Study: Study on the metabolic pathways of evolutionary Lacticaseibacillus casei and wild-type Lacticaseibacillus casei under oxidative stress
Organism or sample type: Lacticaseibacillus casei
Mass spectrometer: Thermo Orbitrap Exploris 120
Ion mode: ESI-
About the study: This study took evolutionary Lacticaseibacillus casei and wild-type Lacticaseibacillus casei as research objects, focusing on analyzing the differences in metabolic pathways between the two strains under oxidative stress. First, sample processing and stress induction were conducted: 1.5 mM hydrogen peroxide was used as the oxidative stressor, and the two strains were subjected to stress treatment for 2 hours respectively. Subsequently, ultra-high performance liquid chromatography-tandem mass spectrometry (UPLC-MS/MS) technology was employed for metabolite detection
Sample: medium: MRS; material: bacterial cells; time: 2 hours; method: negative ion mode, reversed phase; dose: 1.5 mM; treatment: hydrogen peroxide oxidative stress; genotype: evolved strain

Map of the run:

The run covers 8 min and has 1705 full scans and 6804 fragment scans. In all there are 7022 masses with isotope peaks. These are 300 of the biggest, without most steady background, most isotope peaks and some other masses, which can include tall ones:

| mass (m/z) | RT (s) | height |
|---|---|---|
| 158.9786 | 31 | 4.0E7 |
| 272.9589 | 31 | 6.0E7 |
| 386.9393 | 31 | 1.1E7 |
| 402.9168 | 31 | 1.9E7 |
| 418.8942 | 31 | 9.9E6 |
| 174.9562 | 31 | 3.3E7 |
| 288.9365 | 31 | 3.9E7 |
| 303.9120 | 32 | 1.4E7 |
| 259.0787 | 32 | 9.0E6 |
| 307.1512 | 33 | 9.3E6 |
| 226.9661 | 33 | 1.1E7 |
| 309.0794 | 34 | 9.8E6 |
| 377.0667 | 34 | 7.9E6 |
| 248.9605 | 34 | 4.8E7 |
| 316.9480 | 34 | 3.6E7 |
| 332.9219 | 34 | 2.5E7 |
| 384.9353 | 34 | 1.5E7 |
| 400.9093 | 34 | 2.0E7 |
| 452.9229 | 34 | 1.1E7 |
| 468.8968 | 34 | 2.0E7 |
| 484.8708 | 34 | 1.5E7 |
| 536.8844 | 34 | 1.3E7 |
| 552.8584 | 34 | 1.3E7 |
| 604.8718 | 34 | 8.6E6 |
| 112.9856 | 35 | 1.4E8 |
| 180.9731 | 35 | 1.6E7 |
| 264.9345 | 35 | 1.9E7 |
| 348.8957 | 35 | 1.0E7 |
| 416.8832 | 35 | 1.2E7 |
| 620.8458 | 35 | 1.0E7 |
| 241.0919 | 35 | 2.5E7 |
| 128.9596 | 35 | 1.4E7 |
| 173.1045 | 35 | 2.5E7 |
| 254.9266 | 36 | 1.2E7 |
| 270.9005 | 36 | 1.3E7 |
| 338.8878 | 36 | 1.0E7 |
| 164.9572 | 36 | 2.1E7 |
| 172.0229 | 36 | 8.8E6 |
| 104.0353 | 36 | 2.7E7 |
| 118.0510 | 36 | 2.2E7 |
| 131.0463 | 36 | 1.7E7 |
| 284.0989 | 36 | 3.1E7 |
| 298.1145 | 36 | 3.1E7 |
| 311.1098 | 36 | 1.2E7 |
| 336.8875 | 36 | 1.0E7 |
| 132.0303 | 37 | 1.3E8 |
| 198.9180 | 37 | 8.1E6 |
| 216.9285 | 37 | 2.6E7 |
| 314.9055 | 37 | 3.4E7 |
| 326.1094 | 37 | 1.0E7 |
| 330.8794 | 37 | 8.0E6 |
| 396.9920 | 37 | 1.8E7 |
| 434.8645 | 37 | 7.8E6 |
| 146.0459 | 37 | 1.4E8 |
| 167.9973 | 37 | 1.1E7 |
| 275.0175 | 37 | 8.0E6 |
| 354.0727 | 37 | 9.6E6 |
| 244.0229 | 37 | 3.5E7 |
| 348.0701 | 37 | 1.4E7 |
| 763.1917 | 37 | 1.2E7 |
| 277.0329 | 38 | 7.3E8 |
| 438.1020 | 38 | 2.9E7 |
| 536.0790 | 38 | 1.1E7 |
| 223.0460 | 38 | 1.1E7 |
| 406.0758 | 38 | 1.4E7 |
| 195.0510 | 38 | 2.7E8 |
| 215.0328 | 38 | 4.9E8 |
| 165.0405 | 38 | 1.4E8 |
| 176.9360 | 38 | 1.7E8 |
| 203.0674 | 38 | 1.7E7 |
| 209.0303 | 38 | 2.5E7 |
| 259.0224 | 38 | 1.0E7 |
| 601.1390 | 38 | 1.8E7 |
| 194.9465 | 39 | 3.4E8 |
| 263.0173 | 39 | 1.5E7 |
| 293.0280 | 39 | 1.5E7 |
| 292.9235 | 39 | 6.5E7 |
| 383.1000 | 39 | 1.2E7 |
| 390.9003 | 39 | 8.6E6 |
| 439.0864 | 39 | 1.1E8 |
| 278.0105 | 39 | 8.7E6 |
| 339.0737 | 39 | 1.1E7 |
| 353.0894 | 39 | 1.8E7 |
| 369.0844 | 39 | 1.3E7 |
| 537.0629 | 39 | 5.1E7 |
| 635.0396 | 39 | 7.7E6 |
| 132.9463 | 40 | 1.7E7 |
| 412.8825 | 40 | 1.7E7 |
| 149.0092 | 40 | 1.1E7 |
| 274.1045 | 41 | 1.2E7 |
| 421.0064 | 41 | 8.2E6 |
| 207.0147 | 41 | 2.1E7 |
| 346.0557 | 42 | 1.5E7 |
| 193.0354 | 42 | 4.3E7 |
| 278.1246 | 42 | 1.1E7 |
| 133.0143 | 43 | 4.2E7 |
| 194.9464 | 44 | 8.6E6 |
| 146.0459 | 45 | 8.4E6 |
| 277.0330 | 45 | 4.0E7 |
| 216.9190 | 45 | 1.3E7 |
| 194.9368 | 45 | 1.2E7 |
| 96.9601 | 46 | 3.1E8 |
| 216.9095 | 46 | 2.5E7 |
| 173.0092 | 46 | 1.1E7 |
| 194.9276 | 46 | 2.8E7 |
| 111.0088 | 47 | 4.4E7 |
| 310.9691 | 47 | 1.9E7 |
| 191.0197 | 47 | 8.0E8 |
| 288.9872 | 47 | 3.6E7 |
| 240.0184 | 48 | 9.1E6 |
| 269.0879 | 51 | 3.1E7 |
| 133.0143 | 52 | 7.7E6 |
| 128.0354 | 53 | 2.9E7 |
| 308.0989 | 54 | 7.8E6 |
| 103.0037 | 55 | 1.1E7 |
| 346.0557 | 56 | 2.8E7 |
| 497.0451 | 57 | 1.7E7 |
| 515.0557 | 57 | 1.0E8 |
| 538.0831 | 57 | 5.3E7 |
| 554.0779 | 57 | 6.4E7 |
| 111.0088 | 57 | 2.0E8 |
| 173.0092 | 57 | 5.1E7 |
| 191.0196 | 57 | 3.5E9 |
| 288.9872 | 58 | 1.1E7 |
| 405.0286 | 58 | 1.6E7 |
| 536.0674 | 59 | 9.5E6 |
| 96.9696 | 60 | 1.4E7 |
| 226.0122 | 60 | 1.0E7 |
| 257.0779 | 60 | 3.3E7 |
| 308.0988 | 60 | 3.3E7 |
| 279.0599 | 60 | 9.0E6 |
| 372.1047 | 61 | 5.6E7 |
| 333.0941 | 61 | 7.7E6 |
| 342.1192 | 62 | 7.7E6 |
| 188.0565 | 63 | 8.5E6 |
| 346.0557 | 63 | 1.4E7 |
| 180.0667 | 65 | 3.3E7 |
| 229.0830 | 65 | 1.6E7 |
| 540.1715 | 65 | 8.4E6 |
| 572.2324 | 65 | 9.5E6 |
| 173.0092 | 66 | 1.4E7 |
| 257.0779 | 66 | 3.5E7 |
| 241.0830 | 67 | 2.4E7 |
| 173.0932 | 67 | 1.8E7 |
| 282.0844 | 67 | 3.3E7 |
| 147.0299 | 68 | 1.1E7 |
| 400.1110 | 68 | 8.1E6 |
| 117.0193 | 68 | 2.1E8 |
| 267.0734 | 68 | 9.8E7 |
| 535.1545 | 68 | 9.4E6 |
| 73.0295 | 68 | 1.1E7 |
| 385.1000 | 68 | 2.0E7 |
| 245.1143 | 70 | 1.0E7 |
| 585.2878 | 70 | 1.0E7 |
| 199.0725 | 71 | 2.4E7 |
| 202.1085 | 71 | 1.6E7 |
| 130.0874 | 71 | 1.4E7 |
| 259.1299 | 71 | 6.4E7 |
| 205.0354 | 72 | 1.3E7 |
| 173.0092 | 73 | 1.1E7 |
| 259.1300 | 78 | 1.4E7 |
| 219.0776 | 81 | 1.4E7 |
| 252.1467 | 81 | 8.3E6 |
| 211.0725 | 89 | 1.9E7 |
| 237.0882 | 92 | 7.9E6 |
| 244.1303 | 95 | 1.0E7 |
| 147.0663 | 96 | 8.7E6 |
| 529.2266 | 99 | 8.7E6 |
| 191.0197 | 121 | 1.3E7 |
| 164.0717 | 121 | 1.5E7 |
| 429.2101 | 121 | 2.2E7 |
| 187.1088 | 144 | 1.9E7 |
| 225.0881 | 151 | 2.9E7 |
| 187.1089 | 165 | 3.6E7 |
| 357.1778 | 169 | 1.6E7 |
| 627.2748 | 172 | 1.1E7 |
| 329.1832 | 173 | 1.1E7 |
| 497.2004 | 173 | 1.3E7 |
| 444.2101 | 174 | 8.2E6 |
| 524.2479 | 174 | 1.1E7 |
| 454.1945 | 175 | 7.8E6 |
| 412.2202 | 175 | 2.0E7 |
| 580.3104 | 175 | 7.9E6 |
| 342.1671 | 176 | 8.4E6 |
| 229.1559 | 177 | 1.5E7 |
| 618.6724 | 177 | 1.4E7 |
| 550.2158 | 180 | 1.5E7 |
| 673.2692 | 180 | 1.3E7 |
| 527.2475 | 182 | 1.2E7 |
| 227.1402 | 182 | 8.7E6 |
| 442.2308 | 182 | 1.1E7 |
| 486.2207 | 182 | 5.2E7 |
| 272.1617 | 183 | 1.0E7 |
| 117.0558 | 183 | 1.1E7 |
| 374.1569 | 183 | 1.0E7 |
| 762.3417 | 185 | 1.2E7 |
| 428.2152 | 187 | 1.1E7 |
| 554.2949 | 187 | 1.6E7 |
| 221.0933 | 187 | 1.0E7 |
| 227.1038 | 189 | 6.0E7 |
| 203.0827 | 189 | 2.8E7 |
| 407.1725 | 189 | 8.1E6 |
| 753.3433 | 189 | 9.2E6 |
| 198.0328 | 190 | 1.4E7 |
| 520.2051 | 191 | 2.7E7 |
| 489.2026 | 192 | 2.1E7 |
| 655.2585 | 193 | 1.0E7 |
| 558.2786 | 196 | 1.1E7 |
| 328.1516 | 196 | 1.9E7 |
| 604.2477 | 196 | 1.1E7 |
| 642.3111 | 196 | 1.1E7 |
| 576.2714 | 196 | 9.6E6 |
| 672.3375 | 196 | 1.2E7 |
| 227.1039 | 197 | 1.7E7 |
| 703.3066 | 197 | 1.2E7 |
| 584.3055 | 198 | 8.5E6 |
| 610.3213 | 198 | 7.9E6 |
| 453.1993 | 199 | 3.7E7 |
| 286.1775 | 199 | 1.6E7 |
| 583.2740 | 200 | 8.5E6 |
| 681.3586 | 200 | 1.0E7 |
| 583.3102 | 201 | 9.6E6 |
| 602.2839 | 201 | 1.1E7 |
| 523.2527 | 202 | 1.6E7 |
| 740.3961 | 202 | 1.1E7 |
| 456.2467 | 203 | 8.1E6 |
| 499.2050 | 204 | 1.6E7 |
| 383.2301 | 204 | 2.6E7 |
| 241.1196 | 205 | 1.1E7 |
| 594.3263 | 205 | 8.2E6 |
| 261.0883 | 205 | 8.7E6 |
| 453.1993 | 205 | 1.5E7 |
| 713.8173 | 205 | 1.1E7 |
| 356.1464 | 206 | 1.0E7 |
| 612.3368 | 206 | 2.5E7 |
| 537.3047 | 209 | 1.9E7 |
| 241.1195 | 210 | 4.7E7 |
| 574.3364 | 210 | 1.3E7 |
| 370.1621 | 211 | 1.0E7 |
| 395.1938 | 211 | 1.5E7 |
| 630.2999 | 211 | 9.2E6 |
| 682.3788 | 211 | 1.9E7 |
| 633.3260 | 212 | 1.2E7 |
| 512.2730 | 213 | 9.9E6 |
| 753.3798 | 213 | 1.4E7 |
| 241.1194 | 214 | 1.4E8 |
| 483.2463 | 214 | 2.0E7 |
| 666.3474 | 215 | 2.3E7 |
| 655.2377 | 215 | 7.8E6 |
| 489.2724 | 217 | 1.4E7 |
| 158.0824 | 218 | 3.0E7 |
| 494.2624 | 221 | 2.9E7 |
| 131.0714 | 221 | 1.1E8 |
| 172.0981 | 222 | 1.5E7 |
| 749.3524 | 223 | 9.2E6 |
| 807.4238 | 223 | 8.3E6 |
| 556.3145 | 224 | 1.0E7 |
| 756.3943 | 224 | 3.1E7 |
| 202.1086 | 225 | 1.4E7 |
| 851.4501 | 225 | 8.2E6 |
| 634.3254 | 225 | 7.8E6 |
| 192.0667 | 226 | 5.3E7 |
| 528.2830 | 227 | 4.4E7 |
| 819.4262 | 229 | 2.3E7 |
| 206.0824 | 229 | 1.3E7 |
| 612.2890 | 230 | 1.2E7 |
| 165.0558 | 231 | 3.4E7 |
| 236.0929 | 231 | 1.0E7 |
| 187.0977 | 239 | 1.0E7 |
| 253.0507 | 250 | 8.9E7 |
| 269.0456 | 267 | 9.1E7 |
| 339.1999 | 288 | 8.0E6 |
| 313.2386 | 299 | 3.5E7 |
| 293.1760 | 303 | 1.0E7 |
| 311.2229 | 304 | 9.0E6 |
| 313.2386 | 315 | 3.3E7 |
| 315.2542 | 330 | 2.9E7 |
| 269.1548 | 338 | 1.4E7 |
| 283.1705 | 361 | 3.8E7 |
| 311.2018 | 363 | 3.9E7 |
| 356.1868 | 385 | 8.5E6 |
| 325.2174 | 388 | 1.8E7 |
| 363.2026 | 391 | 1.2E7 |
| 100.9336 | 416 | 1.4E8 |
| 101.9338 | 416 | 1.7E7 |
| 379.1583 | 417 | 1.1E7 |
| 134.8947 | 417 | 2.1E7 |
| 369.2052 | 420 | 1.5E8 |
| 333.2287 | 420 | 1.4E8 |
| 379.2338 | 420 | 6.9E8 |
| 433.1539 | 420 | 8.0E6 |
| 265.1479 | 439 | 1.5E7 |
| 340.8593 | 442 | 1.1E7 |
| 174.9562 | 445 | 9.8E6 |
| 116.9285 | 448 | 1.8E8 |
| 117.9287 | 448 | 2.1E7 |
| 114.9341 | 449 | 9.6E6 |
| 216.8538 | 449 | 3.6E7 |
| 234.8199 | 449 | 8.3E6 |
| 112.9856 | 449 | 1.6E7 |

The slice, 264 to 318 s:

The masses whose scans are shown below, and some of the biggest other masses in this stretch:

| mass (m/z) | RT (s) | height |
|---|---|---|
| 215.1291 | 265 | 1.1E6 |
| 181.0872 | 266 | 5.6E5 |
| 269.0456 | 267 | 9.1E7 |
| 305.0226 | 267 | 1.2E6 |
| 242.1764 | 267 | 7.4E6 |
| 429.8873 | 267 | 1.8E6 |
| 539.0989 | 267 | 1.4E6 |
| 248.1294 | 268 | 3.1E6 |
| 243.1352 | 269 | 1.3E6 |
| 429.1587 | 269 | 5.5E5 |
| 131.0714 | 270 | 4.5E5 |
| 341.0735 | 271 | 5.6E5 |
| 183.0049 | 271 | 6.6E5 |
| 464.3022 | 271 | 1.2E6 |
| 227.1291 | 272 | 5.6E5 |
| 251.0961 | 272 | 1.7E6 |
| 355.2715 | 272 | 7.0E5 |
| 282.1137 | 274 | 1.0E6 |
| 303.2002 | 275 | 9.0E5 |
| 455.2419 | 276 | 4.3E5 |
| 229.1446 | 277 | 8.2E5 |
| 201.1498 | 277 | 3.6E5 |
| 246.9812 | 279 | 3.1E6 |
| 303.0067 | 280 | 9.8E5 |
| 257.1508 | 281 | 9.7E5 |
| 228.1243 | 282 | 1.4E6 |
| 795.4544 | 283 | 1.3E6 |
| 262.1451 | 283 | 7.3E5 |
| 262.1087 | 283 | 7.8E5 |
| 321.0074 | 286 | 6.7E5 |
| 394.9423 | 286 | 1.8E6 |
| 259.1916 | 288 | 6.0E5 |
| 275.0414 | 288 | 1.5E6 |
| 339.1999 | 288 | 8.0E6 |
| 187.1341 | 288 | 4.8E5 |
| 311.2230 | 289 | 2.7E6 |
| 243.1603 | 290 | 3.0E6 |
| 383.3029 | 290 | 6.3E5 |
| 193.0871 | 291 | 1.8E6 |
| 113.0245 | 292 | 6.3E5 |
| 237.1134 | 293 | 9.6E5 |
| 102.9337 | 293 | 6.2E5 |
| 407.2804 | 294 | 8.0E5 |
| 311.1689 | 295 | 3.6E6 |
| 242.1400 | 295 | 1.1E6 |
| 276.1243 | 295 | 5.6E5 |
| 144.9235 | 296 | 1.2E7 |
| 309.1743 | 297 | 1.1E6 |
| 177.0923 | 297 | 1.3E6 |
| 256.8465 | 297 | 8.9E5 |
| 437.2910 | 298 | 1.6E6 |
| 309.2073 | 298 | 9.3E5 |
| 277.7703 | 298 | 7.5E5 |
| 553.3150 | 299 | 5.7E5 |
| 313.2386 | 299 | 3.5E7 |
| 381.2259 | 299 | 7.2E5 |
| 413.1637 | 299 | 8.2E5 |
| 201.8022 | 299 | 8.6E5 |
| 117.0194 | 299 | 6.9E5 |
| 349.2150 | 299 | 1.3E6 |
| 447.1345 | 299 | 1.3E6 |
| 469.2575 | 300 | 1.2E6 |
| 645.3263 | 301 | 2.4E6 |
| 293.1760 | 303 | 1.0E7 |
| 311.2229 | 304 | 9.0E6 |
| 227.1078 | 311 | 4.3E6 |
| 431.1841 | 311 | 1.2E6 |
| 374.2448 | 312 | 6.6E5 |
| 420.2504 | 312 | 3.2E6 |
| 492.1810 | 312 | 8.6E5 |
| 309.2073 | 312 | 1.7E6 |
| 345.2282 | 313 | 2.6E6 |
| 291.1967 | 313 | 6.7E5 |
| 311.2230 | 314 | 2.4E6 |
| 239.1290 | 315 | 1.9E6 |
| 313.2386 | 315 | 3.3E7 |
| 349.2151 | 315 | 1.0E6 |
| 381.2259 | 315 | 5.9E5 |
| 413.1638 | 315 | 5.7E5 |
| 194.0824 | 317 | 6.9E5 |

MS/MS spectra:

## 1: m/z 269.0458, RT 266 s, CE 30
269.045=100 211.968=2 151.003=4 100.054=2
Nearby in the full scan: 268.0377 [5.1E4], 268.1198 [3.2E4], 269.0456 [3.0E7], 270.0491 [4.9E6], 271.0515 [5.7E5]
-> Ion C15H9O5-, likely [M-H]- of C15H10O5; structure open.

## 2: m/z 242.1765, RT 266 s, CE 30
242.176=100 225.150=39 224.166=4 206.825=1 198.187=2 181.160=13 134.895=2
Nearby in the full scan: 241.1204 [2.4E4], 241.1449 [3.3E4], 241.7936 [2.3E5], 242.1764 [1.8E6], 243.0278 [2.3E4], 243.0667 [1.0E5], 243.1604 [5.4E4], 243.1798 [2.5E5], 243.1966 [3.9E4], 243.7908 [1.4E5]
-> Ion C13H24NO3-, likely [M-H]- of C13H25NO3; structure open.
Fragment ions: 181.160: C12H21O-; 224.166: C13H22NO2-; 225.150: C13H21O3-; 242.176: C13H24NO3- (precursor)
Ranked candidates for C13H25NO3 [M-H]-: 13-amino-13-oxotridecanoic acid, NC(=O)CCCCCCCCCCCC(=O)O (in silico), p=0.17; something else, p=0.83

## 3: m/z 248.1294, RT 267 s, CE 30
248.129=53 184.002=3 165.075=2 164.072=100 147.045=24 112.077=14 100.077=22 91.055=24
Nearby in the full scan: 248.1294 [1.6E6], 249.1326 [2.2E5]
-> [M-H]- of 2-pentanamido-3-phenylpropanoic acid (C14H19NO3); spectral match. CCCCC(=O)NC(Cc1ccccc1)C(=O)O.
Fragment ions: 91.055: C7H7- from *Cc1ccccc1; 100.077: C5H10NO- from *NC(=O)CCCC; 112.077: C6H10NO-; 147.045: C9H7O2- from *C(Cc1ccccc1)C(=O)O; 164.072: C9H10NO2- from *NC(Cc1ccccc1)C(=O)O; 248.129: C14H18NO3- (precursor)

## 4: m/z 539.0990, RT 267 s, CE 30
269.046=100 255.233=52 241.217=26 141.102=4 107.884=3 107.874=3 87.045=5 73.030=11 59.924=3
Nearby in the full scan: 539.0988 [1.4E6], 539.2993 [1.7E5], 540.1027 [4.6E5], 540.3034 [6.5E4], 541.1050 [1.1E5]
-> Appears at about the same time as scan 1, and together they fit one molecule, C15H10O5, as [M-H]- there and [2M-H]- here. The ion is then C30H19O10-.
Fragment ions: 73.030: C3H5O2-; 269.046: C15H9O5-

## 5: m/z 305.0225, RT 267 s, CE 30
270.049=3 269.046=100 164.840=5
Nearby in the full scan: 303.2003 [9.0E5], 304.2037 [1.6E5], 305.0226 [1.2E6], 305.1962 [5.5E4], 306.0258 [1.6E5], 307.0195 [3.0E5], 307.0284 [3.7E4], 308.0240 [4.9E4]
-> Elutes with scan 1, and together they fit one molecule, C15H10O5, as [M-H]- there and [M+Cl]- here. The ion is then C15H10ClO5-.
Fragment ions: 269.046: C15H9O5-
Ranked candidates for C15H10O5 [M+Cl]-: Apigenin, O=c1cc(-c2ccc(O)cc2)oc2cc(O)cc(O)c12, p=0.13; Galangin, O=c1c(O)c(-c2ccccc2)oc2cc(O)cc(O)c12, p=0.03; something else, p=0.84

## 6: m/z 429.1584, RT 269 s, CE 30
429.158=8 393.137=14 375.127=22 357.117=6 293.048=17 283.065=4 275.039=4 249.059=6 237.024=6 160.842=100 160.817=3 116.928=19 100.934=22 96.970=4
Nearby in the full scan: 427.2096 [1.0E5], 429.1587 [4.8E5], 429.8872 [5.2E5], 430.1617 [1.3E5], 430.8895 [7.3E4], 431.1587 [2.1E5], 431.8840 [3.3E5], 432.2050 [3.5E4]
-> Unknown. The spectrum may be mixed.

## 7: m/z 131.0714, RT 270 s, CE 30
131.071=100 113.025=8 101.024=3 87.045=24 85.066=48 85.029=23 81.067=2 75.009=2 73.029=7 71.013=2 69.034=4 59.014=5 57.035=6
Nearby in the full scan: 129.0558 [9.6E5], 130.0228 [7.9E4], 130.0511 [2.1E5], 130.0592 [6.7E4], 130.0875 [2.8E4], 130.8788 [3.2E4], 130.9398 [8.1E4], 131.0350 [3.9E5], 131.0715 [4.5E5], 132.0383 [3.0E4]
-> The ion is C6H11O3-.
Fragment ions: 57.035: C3H5O-; 59.014: C2H3O2-; 69.034: C4H5O-; 71.013: C3H3O2-; 73.029: C3H5O2-; 75.009: C2H3O3-; 85.029: C4H5O2-; 85.066: C5H9O-; 87.045: C4H7O2-; 101.024: C4H5O3-; 131.071: C6H11O3- (precursor)

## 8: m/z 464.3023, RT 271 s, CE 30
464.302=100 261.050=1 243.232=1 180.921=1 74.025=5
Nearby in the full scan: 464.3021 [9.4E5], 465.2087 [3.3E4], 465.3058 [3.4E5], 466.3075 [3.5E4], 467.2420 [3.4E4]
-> Ion C26H42NO6-, likely [M-H]- of C26H43NO6; structure open.
Fragment ions: 74.025: C2H4NO2-; 243.232: C15H31O2-; 464.302: C26H42NO6- (precursor)
Ranked candidates for C26H43NO6 [M-H]-: CC(CCC(=O)NCC(=O)O)C1CCC2C3CC(O)C4C(O)CCCC4(C)C3CC(O)C12C, p=0.28; CC(CCC(=O)NCC(=O)O)C1CCC2C3CC(O)C4CC(O)CCC4(C)C3CC(O)C12C, p=0.09; CC(CCC(=O)NCC(=O)O)C1CCC2C3C(O)CC4CC(O)CCC4(C)C3CC(C)C12O, p=0.08; glycohyocholic acid, CC(CCC(=O)NCC(=O)O)C1CCC2C3C(O)C(O)C4CC(O)CCC4(C)C3CCC12C, p=0.06; CC(CCC(=O)NCC(=O)O)C1CCC2C3(O)CCC4CC(O)CCC4(C)C3CC(O)C12C, p=0.04; something else, p=0.45

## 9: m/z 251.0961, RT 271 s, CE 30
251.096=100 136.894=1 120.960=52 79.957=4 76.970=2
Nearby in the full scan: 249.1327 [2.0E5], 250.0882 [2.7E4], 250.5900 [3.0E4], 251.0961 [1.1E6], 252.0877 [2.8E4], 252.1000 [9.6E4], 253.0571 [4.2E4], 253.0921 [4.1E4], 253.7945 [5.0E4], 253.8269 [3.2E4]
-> Ion C10H19O5S-, likely [M-H]- of C10H20O5S; structure open.
Fragment ions: 120.960: C2HO4S-; 251.096: C10H19O5S- (precursor)
Ranked candidates for C10H20O5S [M-H]-: 2-octoxy-2-oxoethanesulfonic acid, CCCCCCCCOC(=O)CS(=O)(=O)O, p=0.47; 2-(6-methylheptoxy)-2-oxoethanesulfonic acid, CC(C)CCCCCOC(=O)CS(=O)(=O)O, p=0.06; CCCCC(CC)COC(=O)CS(=O)(=O)O (in silico), p=0.05; something else, p=0.42

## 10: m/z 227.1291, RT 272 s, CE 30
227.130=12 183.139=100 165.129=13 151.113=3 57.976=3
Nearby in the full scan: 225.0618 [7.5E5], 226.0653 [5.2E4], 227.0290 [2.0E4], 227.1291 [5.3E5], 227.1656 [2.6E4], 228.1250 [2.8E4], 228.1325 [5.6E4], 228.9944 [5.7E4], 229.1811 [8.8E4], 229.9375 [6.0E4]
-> Ion C12H19O4-, likely [M-H]- of C12H20O4; structure open.
Fragment ions: 165.129: C11H17O-; 183.139: C11H19O2-; 227.130: C12H19O4- (precursor)

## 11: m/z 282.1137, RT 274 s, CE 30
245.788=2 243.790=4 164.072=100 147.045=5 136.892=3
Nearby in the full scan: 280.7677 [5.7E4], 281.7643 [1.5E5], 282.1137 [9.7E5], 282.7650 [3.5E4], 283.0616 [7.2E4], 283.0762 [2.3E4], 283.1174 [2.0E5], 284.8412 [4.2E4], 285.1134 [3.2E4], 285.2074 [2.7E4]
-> O=C(Cc1ccccc1)NC(Cc1ccccc1)C(=O)O; C17H17NO3, [M-H]-. No standard was run.
Fragment ions: 147.045: C9H7O2- from *C(Cc1ccccc1)C(=O)O; 164.072: C9H10NO2- from *NC(Cc1ccccc1)C(=O)O
Ranked candidates for C17H17NO3 [M-H]-: O=C(Cc1ccccc1)NC(Cc1ccccc1)C(=O)O, p=0.93; something else, p=0.07

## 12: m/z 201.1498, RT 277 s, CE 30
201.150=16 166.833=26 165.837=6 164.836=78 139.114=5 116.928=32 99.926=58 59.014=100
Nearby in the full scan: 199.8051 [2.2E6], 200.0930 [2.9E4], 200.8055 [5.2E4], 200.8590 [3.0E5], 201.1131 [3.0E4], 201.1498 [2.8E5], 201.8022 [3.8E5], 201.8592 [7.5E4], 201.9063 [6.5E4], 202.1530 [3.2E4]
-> Tentative composition C11H21O3-. The spectrum may be mixed.

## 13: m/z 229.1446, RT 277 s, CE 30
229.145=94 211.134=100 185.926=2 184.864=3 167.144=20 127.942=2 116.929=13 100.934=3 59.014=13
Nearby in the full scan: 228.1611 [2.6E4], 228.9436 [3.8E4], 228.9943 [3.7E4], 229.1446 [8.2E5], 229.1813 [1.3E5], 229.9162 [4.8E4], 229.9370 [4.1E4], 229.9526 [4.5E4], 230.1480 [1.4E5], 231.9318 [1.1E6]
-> Tentatively Dodecanedioic acid, O=C(O)CCCCCCCCCCC(=O)O or a related isomer (C12H22O4, [M-H]-).
Fragment ions: 59.014: C2H3O2-; 167.144: C11H19O-; 211.134: C12H19O3-; 229.145: C12H21O4- (precursor)

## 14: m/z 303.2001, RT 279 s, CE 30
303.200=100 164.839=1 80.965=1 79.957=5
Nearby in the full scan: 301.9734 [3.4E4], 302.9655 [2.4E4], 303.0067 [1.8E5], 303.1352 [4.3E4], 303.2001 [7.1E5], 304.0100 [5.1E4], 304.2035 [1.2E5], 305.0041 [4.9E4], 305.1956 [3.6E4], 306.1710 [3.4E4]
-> Ion C16H31O3S-, likely [M-H]- of C16H32O3S; structure open.
Fragment ions: 80.965: HO3S-; 303.200: C16H31O3S- (precursor)
Ranked candidates for C16H32O3S [M-H]-: hexadec-4-ene-1-sulfonic acid, CCCCCCCCCCCC=CCCCS(=O)(=O)O, p=0.46; something else, p=0.54

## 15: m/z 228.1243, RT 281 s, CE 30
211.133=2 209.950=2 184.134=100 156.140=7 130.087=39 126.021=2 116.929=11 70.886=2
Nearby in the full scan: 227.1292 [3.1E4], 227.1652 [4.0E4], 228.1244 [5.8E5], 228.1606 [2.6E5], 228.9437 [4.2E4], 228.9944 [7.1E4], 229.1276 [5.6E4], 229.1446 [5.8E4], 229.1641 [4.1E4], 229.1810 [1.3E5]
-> Ion C11H18NO4-, likely [M-H]- of C11H19NO4; structure open.
Fragment ions: 130.087: C6H12NO2-; 156.140: C9H18NO-; 184.134: C10H18NO2-

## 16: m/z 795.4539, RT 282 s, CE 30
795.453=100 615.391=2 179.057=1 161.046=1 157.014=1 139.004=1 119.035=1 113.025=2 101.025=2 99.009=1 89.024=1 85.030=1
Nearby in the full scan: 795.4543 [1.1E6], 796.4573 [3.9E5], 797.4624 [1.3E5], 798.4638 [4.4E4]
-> The ion is C42H67O14-.
Fragment ions: 85.030: C4H5O2-; 89.024: C3H5O3-; 99.009: C4H3O3-; 101.025: C4H5O3-; 113.025: C5H5O3-; 119.035: C4H7O4-; 157.014: C6H5O5-; 161.046: C6H9O5-; 179.057: C6H11O6-; 615.391: C36H55O8-; 795.453: C42H67O14- (precursor)

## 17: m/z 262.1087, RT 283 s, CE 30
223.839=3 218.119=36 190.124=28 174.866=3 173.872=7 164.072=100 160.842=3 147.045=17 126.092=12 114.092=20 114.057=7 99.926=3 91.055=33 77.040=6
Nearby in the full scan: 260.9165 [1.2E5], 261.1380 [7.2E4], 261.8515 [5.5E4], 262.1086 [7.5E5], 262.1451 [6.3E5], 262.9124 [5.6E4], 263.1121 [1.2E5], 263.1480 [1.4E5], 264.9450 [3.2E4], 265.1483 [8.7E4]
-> Ion C14H16NO4-, likely [M-H]- of C14H17NO4; structure open.
Fragment ions: 77.040: C6H5-; 91.055: C7H7-; 114.057: C5H8NO2-; 114.092: C6H12NO-; 126.092: C7H12NO-; 147.045: C9H7O2-; 164.072: C9H10NO2-; 190.124: C12H16NO-; 218.119: C13H16NO2-
Ranked candidates for C14H17NO4 [M-H]-: 2-(2-oxopentanoylamino)-3-phenylpropanoic acid, CCCC(=O)C(=O)NC(Cc1ccccc1)C(=O)O, p=0.14; CC(C)C(=O)C(=O)NC(Cc1ccccc1)C(=O)O (in silico), p=0.06; something else, p=0.80

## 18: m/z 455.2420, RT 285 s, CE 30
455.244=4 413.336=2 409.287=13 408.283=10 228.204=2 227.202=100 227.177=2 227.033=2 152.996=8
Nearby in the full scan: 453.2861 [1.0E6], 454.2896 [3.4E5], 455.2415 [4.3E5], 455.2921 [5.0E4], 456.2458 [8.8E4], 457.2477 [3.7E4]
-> [M-H]- of LPG 14:0, C20H41O9P (rule-based lipid annotation).
Fragment ions: 152.996: C3H6O5P-; 227.202: C14H27O2-; 455.244: C20H40O9P- (precursor)

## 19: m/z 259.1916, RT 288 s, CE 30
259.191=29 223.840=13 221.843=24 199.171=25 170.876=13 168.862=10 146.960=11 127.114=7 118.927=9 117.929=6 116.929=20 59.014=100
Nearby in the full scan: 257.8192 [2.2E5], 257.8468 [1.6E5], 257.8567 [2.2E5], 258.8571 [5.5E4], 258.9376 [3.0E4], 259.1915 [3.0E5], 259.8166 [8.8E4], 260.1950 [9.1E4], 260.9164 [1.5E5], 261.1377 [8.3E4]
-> Tentative composition C14H27O4-.
Fragment ions: 59.014: C2H3O2-; 127.114: C8H15O-; 199.171: C12H23O2-; 259.191: C14H27O4- (precursor)

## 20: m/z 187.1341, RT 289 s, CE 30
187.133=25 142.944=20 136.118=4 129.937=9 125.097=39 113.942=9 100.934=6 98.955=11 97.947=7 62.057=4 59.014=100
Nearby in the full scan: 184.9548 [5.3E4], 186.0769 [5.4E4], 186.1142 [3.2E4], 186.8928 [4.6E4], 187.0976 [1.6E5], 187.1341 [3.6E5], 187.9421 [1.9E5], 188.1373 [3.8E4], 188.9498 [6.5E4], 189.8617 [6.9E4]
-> Ion C10H19O3-, likely [M-H]- of C10H20O3; structure open.
Fragment ions: 59.014: C2H3O2-; 125.097: C8H13O-; 187.133: C10H19O3- (precursor)
Ranked candidates for C10H20O3 [M-H]-: 3-Hydroxydecanoic acid, CCCCCCCC(O)CC(=O)O, p=0.20; something else, p=0.80

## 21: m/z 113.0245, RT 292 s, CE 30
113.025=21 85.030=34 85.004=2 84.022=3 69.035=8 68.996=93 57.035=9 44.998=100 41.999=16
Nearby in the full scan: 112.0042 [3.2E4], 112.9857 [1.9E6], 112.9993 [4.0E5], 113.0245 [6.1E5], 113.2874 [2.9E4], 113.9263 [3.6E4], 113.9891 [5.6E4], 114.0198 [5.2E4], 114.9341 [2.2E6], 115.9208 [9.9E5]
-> The ion is C5H5O3-.
Fragment ions: 44.998: CHO2-; 57.035: C3H5O-; 69.035: C4H5O-; 85.030: C4H5O2-; 113.025: C5H5O3- (precursor)

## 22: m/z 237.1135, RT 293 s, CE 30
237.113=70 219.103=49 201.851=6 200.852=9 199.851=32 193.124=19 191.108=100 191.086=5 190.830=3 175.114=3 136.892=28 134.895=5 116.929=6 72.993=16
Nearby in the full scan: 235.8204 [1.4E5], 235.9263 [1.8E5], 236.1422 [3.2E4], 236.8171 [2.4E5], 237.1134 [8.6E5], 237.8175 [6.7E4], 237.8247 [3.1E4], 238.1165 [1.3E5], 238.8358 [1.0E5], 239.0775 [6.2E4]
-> The ion is C13H17O4-.
Fragment ions: 72.993: C2HO3-; 191.108: C12H15O2-; 193.124: C12H17O2-; 219.103: C13H15O3-; 237.113: C13H17O4- (precursor)

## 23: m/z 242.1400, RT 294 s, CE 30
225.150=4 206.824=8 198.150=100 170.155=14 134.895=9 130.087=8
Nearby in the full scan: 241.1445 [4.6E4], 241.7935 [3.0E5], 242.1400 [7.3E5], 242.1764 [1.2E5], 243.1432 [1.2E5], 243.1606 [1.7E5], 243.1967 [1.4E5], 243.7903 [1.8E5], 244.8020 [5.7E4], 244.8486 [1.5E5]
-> Ion C12H20NO4-, likely [M-H]- of C12H21NO4; structure open. Class: Carboxylic acids and derivatives.
Fragment ions: 130.087: C6H12NO2-; 170.155: C10H20NO-; 198.150: C11H20NO2-

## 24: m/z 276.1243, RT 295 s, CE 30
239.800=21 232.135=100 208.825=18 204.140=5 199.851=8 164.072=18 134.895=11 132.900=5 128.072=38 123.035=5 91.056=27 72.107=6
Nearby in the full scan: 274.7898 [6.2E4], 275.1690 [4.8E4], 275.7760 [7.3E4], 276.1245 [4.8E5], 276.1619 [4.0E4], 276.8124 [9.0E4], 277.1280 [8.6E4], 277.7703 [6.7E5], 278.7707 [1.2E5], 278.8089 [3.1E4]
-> Ion C15H18NO4-, likely [M-H]- of C15H19NO4; structure open. Class: Carboxylic acids and derivatives.
Fragment ions: 91.056: C7H7-; 128.072: C6H10NO2-; 164.072: C9H10NO2-; 204.140: C13H18NO-; 232.135: C14H18NO2-
Ranked candidates for C15H19NO4 [M-H]-: CC(C)CC(=O)C(=O)NC(Cc1ccccc1)C(=O)O (in silico), p=0.14; CCC(C)C(=O)C(=O)NC(Cc1ccccc1)C(=O)O (in silico), p=0.04; something else, p=0.82

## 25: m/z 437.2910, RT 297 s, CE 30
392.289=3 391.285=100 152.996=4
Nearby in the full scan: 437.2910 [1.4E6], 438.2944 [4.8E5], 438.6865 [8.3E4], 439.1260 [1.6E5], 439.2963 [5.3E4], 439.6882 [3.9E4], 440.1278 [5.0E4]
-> The ion is C25H41O6-. Class: Steroids and steroid derivatives.
Fragment ions: 391.285: C24H39O4-

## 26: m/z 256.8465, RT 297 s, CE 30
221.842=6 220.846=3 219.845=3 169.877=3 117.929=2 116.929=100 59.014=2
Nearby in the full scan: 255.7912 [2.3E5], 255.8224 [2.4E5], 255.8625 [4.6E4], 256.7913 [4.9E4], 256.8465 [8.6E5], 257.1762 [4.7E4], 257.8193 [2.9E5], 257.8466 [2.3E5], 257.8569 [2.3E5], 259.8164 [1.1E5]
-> Reads as inorganic or metal-containing ion.

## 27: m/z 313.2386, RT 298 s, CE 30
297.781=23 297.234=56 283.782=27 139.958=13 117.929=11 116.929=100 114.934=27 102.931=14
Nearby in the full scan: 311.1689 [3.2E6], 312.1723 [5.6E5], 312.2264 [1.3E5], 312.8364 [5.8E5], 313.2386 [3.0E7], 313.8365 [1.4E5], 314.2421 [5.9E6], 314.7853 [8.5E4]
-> The ion is C18H33O4-. This scan alone may not settle the call. Some main peaks are unassigned, so the spectrum may be mixed.

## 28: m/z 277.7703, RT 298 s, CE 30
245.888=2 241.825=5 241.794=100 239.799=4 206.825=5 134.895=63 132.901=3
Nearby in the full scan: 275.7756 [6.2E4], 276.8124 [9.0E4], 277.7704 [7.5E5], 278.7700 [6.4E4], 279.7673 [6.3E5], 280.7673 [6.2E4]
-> Reads as inorganic or metal-containing ion.

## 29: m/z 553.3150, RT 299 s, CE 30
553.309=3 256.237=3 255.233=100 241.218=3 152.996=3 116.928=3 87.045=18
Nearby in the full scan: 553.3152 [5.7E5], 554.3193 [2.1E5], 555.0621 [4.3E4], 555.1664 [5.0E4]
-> Tentative composition C26H50O10P-.
Fragment ions: 87.045: C4H7O2-; 255.233: C16H31O2-; 553.309: C26H50O10P- (precursor)

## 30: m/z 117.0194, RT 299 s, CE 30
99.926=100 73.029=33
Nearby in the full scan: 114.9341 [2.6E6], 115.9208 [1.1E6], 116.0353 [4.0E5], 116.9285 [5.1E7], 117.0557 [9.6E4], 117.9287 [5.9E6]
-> The ion is C4H5O4-. The spectrum may be mixed.

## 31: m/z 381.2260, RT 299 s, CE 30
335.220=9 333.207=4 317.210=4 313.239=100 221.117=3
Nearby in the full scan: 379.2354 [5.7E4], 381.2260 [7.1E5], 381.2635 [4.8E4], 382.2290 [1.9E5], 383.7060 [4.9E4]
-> Comes out with scan 27, and together they fit one molecule, C18H34O4, as [M-H]- there and [M-H+HCOONa]- here. So this ion is probably C19H34NaO6-.
Fragment ions: 313.239: C18H33O4-; 335.220: C18H32NaO4-

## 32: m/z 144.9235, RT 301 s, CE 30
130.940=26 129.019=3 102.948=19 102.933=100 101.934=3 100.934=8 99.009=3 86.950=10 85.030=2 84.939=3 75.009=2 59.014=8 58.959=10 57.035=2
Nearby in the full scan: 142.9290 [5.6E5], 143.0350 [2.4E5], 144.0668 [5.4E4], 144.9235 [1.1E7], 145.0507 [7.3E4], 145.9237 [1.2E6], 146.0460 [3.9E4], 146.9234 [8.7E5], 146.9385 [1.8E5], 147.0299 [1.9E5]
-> Reads as inorganic or metal-containing ion.

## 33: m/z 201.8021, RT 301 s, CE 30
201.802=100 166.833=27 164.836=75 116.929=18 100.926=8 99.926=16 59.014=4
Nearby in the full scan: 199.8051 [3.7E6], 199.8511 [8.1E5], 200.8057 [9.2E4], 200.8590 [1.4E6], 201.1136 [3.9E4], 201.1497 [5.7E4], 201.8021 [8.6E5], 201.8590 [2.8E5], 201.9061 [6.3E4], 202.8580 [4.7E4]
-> Reads as inorganic or metal-containing ion.

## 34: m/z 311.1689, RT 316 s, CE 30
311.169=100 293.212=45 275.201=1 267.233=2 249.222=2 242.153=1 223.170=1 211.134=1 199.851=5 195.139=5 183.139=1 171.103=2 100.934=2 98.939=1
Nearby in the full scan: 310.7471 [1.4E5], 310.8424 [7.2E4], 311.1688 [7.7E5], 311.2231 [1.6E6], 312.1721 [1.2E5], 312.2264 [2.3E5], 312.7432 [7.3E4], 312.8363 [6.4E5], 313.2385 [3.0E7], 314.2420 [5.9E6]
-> Tentative composition C17H27O3S-. The call may need more than this one scan. The spectrum may be mixed.

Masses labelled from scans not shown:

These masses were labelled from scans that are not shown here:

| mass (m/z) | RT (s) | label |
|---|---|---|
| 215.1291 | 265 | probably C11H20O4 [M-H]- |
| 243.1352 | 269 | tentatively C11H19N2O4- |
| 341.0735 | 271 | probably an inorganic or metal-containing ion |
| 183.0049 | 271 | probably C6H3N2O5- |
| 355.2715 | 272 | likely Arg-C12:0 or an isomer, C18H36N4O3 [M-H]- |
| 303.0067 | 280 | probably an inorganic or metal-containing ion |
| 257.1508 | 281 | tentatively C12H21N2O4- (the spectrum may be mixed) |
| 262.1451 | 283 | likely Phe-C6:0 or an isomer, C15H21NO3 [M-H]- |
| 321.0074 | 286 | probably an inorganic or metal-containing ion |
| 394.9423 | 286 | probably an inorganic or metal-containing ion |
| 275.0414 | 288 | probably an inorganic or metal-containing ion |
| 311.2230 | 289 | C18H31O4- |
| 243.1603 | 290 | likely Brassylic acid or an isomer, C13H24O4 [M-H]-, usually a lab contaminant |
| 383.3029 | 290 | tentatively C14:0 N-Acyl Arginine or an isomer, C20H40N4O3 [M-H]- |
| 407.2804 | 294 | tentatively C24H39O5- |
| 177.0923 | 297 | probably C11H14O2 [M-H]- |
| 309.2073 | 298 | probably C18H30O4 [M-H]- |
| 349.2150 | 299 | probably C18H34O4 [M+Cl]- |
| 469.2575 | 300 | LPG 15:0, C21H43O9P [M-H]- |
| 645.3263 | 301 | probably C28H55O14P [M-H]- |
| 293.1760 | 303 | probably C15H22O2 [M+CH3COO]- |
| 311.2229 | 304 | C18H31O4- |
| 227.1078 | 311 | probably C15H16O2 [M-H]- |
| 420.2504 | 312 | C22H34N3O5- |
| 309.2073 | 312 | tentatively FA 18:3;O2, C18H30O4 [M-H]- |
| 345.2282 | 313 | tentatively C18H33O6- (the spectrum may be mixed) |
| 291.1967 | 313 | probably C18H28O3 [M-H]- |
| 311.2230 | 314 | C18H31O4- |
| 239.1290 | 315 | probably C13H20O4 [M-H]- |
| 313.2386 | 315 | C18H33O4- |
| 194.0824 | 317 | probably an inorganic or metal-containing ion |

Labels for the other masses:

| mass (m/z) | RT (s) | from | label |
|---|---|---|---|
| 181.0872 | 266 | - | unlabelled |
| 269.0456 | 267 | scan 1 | probably C15H10O5 [M-H]- |
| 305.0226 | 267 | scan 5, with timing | probably [M+Cl]- of the molecule that gives 269.0456 (C15H10O5) |
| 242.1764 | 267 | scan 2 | probably C13H25NO3 [M-H]- |
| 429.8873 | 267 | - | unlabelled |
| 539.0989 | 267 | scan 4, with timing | probably [2M-H]- of the molecule that gives 269.0456 (C15H10O5) |
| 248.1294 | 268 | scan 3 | putatively 2-pentanamido-3-phenylpropanoic acid, C14H19NO3 [M-H]- |
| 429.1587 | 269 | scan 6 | unlabelled |
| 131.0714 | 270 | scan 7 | C6H11O3- |
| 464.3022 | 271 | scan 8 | probably C26H43NO6 [M-H]- |
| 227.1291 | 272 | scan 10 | probably C12H20O4 [M-H]- |
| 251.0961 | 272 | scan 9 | probably C10H20O5S [M-H]- |
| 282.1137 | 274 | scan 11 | O=C(Cc1ccccc1)NC(Cc1ccccc1)C(=O)O, C17H17NO3 [M-H]- |
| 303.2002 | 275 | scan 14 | probably C16H32O3S [M-H]- |
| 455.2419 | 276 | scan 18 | LPG 14:0, C20H41O9P [M-H]- |
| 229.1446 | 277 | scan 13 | tentatively Dodecanedioic acid or an isomer, C12H22O4 [M-H]- |
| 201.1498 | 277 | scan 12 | tentatively C11H21O3- (the spectrum may be mixed) |
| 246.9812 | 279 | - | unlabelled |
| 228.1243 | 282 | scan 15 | probably C11H19NO4 [M-H]- |
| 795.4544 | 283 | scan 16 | C42H67O14- |
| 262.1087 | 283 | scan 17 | probably C14H17NO4 [M-H]- |
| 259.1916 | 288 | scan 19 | tentatively C14H27O4- |
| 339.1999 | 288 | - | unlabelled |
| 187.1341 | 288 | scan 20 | probably C10H20O3 [M-H]- |
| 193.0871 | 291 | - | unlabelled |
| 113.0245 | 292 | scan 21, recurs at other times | C5H5O3- (perhaps background, or a peak's tail) |
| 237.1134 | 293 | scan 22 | C13H17O4- |
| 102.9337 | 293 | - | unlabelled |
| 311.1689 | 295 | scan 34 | tentatively C17H27O3S- (the spectrum may be mixed) |
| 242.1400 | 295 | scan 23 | probably C12H21NO4 [M-H]- |
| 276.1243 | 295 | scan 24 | probably C15H19NO4 [M-H]- |
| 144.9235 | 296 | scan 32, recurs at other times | probably an inorganic or metal-containing ion (perhaps background, or a peak's tail) |
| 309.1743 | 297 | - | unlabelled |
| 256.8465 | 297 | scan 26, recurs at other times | probably an inorganic or metal-containing ion (perhaps background, or a peak's tail) |
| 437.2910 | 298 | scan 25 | C25H41O6- |
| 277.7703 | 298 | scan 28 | probably an inorganic or metal-containing ion |
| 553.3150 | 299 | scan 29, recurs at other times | tentatively C26H50O10P- (perhaps background, or a peak's tail) |
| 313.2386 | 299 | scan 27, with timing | probably [M-H]- of the molecule that gives 349.2150 (C18H34O4) |
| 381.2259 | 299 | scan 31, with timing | probably [M-H+HCOONa]- of the molecule that gives 349.2150 (C18H34O4) |
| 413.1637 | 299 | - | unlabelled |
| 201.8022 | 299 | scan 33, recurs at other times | probably an inorganic or metal-containing ion (perhaps background, or a peak's tail) |
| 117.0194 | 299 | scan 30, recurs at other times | probably C4H5O4- (the spectrum may be mixed) (perhaps background, or a peak's tail) |
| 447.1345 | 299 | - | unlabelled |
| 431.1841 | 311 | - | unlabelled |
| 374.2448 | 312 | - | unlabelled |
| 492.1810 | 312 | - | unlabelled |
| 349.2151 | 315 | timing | probably [M+Cl]- of the molecule that gives 313.2386 (C18H34O4) |
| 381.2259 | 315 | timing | probably [M-H+HCOONa]- of the molecule that gives 313.2386 (C18H34O4) |
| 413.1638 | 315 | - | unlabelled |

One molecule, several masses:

- At 267 s, 3 masses probably come from one molecule, C15H10O5: 269.0456 [M-H]-, 305.0226 [M+Cl]- and 539.0989 [2M-H]-.
- At 299 s, 3 masses probably come from one molecule, C18H34O4: 349.2150 [M+Cl]-, 313.2386 [M-H]- and 381.2259 [M-H+HCOONa]-.
- At 315 s, 3 masses probably come from one molecule, C18H34O4: 313.2386 [M-H]-, 349.2151 [M+Cl]- and 381.2259 [M-H+HCOONa]-.